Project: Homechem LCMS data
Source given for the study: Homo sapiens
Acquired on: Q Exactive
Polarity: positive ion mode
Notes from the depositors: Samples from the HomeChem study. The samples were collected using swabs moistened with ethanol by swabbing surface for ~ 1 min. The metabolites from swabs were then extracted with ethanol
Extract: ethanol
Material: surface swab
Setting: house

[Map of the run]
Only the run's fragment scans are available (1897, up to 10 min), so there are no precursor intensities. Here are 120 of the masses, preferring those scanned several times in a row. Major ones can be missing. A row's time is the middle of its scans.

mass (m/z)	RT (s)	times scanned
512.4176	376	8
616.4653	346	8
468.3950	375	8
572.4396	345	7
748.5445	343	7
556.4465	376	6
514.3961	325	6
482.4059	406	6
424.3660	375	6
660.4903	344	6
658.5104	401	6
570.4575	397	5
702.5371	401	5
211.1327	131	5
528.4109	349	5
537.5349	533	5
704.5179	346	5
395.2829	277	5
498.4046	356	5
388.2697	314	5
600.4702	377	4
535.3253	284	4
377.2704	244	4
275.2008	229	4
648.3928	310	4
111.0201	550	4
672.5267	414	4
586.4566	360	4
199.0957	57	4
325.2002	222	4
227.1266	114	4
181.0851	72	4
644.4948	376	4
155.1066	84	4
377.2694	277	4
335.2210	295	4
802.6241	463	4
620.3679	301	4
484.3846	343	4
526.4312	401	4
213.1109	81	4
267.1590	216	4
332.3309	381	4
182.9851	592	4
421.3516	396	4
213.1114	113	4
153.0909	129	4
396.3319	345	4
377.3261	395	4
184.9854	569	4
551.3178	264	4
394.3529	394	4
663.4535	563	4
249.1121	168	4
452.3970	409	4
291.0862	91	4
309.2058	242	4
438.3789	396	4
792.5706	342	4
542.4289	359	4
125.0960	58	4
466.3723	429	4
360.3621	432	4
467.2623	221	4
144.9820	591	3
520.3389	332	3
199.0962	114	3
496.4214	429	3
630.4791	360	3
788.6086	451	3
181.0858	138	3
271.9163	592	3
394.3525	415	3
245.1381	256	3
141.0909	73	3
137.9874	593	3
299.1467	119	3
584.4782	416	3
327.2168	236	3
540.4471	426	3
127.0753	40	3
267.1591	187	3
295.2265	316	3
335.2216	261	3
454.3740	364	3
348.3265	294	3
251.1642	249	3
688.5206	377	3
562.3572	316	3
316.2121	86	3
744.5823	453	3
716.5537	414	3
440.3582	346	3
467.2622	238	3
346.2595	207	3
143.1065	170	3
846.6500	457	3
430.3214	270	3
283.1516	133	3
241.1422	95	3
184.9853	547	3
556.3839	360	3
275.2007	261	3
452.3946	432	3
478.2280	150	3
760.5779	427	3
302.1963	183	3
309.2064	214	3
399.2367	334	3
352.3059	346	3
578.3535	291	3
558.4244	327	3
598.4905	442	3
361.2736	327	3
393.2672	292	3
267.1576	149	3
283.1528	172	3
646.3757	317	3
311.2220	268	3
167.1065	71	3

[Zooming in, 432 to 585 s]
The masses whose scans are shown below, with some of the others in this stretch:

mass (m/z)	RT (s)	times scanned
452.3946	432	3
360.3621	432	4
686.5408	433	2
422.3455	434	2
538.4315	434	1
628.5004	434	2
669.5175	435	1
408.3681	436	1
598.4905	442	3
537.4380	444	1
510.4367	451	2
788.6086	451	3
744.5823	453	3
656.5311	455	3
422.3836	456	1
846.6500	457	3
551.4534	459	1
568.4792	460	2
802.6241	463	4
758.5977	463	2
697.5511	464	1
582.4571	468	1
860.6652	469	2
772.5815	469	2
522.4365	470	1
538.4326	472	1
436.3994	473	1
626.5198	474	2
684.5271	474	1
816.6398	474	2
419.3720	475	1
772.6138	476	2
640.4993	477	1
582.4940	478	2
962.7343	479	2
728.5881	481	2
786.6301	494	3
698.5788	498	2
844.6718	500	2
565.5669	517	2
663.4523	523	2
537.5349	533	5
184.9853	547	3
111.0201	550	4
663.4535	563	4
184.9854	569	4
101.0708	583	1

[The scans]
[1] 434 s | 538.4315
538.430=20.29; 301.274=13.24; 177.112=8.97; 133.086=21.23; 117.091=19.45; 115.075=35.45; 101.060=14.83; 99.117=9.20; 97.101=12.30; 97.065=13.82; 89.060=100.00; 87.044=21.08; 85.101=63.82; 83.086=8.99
C28H60NO8+; most likely C28H56O8 as [M+NH4]+. No structure assigned. Estimated probability 0.93.

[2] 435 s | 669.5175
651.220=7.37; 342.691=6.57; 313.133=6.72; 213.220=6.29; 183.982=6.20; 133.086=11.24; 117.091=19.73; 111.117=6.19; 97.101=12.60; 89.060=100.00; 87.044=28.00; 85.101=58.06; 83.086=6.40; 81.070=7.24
C35H73O11+; most likely C35H72O11 as [M+H]+. No structure assigned. Estimated probability 0.94.
Structure candidates for C35H72O11 [M+H]+, most likely first: CCCCCCCCCCCCOCCOCCOCCOCCOCCOCCOCCOCCOCCOCCOC(C)C 14% | CCCCCCCCCCCCOCCOCCOCCOCC(C)OCC(C)OCC(C)OCCOCCOCCOCCO (in silico) 6% | not listed 80%

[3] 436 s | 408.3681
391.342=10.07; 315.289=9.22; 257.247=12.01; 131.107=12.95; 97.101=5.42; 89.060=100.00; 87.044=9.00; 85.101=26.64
C22H50NO5+; most likely C22H46O5 as [M+NH4]+. No structure assigned. Estimated probability 0.99. Likely class: Organooxygen compounds.
Structure candidates for C22H46O5 [M+NH4]+, most likely first: CCCCCCCCCCCCOCCOCCOCC(C)OCC(C)O (in silico) 5% | 2-[2-[2-(2-tetradecoxyethoxy)ethoxy]ethoxy]ethanol, CCCCCCCCCCCCCCOCCOCCOCCOCCO 5% | not listed 90%

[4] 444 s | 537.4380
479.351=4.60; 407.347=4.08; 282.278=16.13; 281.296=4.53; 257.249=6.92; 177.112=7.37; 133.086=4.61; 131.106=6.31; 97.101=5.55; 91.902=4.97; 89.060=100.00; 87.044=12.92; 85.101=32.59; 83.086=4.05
C29H61O8+; most likely C29H60O8 as [M+H]+. No structure assigned. Estimated probability 0.82. Likely class: Organooxygen compounds.
Structure candidates for C29H60O8 [M+H]+, most likely first: CCCCCCCCCCCCOCCOCCOCCOCCOCCOCCOCCOC(C)C 11% | CCCCCCCCCCCCOCCOCCOCCOCCOCCCCCOCCOCCO 10% | CCCCCCCCCCCCOCC(C)OCC(C)OCC(C)OCCOCCOCCOCCO 4% | not listed 75%

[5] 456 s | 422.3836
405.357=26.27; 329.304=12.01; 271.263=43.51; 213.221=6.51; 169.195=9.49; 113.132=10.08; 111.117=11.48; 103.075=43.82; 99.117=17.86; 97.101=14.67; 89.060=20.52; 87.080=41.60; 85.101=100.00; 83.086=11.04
C23H52NO5+; most likely C23H48O5 as [M+NH4]+. No structure assigned. Estimated probability 0.95. Likely class: Organooxygen compounds.
Structure candidates for C23H48O5 [M+NH4]+, most likely first: CCCCCCCCCCCCOCCOCC(C)OCC(C)OCC(C)O (in silico) 17% | not listed 83%

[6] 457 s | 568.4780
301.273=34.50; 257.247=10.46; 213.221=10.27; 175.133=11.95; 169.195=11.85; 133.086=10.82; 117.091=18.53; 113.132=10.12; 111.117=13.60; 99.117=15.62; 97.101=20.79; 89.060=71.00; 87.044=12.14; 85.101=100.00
[M+NH4]+ of C30H62O8; a weak lead is CCCCCCCCCCCCOCC(C)OCC(C)OCC(C)OCC(C)OCCOCCOCCO or something close to it. Estimated probability 0.52. Likely class: Organooxygen compounds.

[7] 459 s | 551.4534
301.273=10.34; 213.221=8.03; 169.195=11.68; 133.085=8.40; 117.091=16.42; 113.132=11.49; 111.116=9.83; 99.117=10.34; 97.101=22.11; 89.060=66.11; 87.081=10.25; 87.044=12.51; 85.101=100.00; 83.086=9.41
Elutes with scan 6, and together they fit one molecule, C30H62O8, as [M+NH4]+ there and [M+H]+ here. The ion is then C30H63O8+.

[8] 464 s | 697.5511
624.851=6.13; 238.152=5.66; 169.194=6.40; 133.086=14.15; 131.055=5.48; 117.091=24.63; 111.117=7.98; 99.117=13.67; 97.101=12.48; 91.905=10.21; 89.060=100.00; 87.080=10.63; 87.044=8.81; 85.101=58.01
By mass alone: 133.086 C6H13O3+, 117.091 C6H13O2+, 99.117 C7H15+, 89.060 C4H9O2+, 85.101 C6H13+. Often a marker: 89.060 (polyethylene glycol unit); isomers are possible. Formula: undetermined. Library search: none.

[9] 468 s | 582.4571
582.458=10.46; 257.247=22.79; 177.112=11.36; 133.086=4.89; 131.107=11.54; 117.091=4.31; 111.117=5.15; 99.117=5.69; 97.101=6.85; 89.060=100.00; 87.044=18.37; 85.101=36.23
C30H64NO9+; most likely C30H60O9 as [M+NH4]+. No structure assigned. Estimated probability 0.95.
Structure candidates, most likely first: C=COCCOCCOCCOCCOCCOCCOCCOCCOCCCCCCCCCCCC as [M+NH4]+ 11% | CCCCCCCCCCCCOCCOCCOCCOCCOCCOCCOCCOCCOCCN as [M+H]+ 8% | CCCCCCCCCCCCOCCOCCOCCOCCOCCOCCOCC1COC(C)(C)O1 as [M+NH4]+ (in silico) 3% | not listed 78%

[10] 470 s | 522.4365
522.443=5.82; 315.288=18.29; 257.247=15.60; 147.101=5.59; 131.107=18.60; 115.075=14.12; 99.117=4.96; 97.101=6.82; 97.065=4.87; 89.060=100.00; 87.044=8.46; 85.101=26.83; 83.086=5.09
Tentative composition C28H60NO7+. Estimated probability 0.51.

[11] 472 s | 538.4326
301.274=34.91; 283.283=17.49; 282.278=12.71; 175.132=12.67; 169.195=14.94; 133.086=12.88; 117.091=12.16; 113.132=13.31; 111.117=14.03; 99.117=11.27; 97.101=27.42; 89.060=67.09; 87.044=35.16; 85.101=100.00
C28H60NO8+; most likely C28H56O8 as [M+NH4]+. No structure assigned. Estimated probability 0.91.

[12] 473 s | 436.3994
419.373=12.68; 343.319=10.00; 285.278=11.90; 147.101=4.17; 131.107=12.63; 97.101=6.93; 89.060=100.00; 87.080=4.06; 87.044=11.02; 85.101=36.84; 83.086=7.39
C24H54NO5+; most likely C24H50O5 as [M+NH4]+. No structure assigned. Estimated probability 0.98.
Structure candidates for C24H50O5 [M+NH4]+, most likely first: CCCCCCCCCCCCCCOCC(C)OCC(C)OCCOCCO 32% | not listed 68%

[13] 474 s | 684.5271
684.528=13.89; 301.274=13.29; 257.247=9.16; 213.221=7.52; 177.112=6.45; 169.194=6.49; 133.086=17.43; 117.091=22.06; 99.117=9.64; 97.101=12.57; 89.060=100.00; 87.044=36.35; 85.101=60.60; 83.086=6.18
C35H74NO11+; most likely C35H70O11 as [M+NH4]+. No structure assigned. Estimated probability 0.95.
Structure candidates for C35H70O11 [M+NH4]+, most likely first: C=CCOCCOCCOCCOCCOCCOCCOCCOCCOCCOCCOCCCCCCCCCCCC 44% | CCCCCCCCCCCCOCCOCCOCCOCCOCCOCCOCCOCCOCCOC1CCCCO1 5% | CCCCCCCCCCCCOCCOCCOCCOCCOCCOCCOCCOCCOCCC(=O)OC(C)(C)C 4% | not listed 47%

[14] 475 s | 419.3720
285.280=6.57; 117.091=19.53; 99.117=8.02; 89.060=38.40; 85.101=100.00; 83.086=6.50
Comes out with scan 12, and the two masses fit one molecule, C24H50O5, as [M+NH4]+ there and [M+H]+ here. [M+H]+ of C24H50O5; a weak lead is CCCCCCCCCCCCOCC(C)OCC(C)OCC(C)OCC(C)O or something close to it. Estimated probability 0.50. Likely class: Organooxygen compounds.

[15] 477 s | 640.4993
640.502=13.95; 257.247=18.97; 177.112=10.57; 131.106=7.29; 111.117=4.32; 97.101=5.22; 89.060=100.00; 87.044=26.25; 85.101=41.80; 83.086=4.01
C33H70NO10+; most likely C33H66O10 as [M+NH4]+. No structure assigned. Estimated probability 0.94.
Structure candidates for C33H66O10 [M+NH4]+, most likely first: C=CCOCCOCCOCCOCCOCCOCCOCCOCCOCCOCCCCCCCCCCCC 53% | CCCCCCCCCCCCOCCOCCOCCOCCOCCOCCOCCOCCC(=O)OC(C)(C)C 4% | CCCCCCCCCCCCOCCOCCOCCOCCOCCOCCOCCOCCOC1CCCCO1 4% | not listed 39%

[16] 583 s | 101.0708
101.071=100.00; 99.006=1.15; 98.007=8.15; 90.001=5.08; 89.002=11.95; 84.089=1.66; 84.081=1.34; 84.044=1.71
Losses from the precursor: NH3 to 84.044. Tentative composition C4H9N2O+. This spectrum alone may not be enough to confirm it.

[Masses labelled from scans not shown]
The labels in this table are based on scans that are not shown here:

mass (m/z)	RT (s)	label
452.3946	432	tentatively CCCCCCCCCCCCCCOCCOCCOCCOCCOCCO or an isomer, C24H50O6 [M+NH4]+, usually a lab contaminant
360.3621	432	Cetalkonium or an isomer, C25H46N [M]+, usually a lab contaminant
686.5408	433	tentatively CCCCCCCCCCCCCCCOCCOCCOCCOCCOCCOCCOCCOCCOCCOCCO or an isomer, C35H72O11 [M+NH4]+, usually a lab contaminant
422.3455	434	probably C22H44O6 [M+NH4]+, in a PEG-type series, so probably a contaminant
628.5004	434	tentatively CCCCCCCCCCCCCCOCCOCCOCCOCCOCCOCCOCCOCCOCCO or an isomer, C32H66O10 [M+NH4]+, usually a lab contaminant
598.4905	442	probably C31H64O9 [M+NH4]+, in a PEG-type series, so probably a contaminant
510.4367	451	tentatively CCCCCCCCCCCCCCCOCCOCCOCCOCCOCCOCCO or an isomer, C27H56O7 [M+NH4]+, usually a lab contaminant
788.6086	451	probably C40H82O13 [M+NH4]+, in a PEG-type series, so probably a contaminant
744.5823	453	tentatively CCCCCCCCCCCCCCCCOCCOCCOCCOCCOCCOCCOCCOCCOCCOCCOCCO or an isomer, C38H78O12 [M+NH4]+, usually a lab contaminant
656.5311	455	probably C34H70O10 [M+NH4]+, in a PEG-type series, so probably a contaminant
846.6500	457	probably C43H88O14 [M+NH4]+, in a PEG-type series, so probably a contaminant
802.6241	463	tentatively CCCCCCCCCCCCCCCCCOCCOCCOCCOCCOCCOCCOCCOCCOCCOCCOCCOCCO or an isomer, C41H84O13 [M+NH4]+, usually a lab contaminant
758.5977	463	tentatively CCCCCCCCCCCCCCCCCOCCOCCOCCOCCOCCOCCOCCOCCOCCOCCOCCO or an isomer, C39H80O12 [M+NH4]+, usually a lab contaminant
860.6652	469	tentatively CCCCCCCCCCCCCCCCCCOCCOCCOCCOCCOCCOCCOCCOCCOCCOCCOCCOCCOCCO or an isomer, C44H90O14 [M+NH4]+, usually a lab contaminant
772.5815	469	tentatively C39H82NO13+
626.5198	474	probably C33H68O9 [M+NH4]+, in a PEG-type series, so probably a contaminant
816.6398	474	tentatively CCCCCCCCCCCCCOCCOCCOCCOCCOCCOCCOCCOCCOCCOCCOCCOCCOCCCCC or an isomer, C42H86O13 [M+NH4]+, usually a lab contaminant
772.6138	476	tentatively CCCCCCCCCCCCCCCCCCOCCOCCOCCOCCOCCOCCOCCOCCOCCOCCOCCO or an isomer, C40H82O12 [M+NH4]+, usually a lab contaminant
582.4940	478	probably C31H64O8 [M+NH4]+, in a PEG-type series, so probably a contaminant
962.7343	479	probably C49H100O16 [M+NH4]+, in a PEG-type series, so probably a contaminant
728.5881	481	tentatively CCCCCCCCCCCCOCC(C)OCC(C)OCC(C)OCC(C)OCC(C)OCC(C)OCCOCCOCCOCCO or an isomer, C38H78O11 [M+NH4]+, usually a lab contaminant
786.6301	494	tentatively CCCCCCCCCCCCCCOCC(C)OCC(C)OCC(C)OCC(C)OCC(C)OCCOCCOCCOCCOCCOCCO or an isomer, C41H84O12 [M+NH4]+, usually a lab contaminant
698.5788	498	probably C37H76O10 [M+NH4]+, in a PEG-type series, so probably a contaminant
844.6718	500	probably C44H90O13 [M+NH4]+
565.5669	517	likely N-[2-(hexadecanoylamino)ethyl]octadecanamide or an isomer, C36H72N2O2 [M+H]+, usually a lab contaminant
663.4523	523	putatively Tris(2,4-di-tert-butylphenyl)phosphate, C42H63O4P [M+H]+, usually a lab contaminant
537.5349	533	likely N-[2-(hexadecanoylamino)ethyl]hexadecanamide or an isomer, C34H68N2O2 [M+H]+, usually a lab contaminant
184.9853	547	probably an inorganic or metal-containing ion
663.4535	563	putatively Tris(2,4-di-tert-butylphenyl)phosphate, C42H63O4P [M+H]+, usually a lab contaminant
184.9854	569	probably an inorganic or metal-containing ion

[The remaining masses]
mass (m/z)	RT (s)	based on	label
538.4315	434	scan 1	probably C28H56O8 [M+NH4]+
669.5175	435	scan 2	probably C35H72O11 [M+H]+
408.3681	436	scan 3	probably C22H46O5 [M+NH4]+
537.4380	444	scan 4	probably C29H60O8 [M+H]+
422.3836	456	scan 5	probably C23H48O5 [M+NH4]+, in a PEG-type series, so probably a contaminant
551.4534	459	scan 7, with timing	probably [M+H]+ of the molecule that gives 568.4792 (C30H62O8), usually a lab contaminant
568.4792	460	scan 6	tentatively CCCCCCCCCCCCOCC(C)OCC(C)OCC(C)OCC(C)OCCOCCOCCO or an isomer, C30H62O8 [M+NH4]+, usually a lab contaminant
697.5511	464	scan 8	unlabelled
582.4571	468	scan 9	probably C30H60O9 [M+NH4]+
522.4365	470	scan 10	tentatively C28H60NO7+
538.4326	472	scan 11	probably C28H56O8 [M+NH4]+
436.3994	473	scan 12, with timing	probably [M+NH4]+ of the molecule that gives 419.3720 (tentatively CCCCCCCCCCCCOCC(C)OCC(C)OCC(C)OCC(C)O or an isomer), usually a lab contaminant
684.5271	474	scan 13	probably C35H70O11 [M+NH4]+
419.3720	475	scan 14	tentatively CCCCCCCCCCCCOCC(C)OCC(C)OCC(C)OCC(C)O or an isomer, C24H50O5 [M+H]+, usually a lab contaminant
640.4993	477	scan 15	probably C33H66O10 [M+NH4]+
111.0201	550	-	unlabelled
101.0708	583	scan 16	tentatively C4H9N2O+

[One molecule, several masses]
- At 460 s, 2 masses probably come from one molecule, tentatively CCCCCCCCCCCCOCC(C)OCC(C)OCC(C)OCC(C)OCCOCCOCCO or an isomer (C30H62O8), usually a lab contaminant: 568.4792 [M+NH4]+ and 551.4534 [M+H]+.
- At 475 s, 2 masses probably come from one molecule, tentatively CCCCCCCCCCCCOCC(C)OCC(C)OCC(C)OCC(C)O or an isomer (C24H50O5), usually a lab contaminant: 419.3720 [M+H]+ and 436.3994 [M+NH4]+.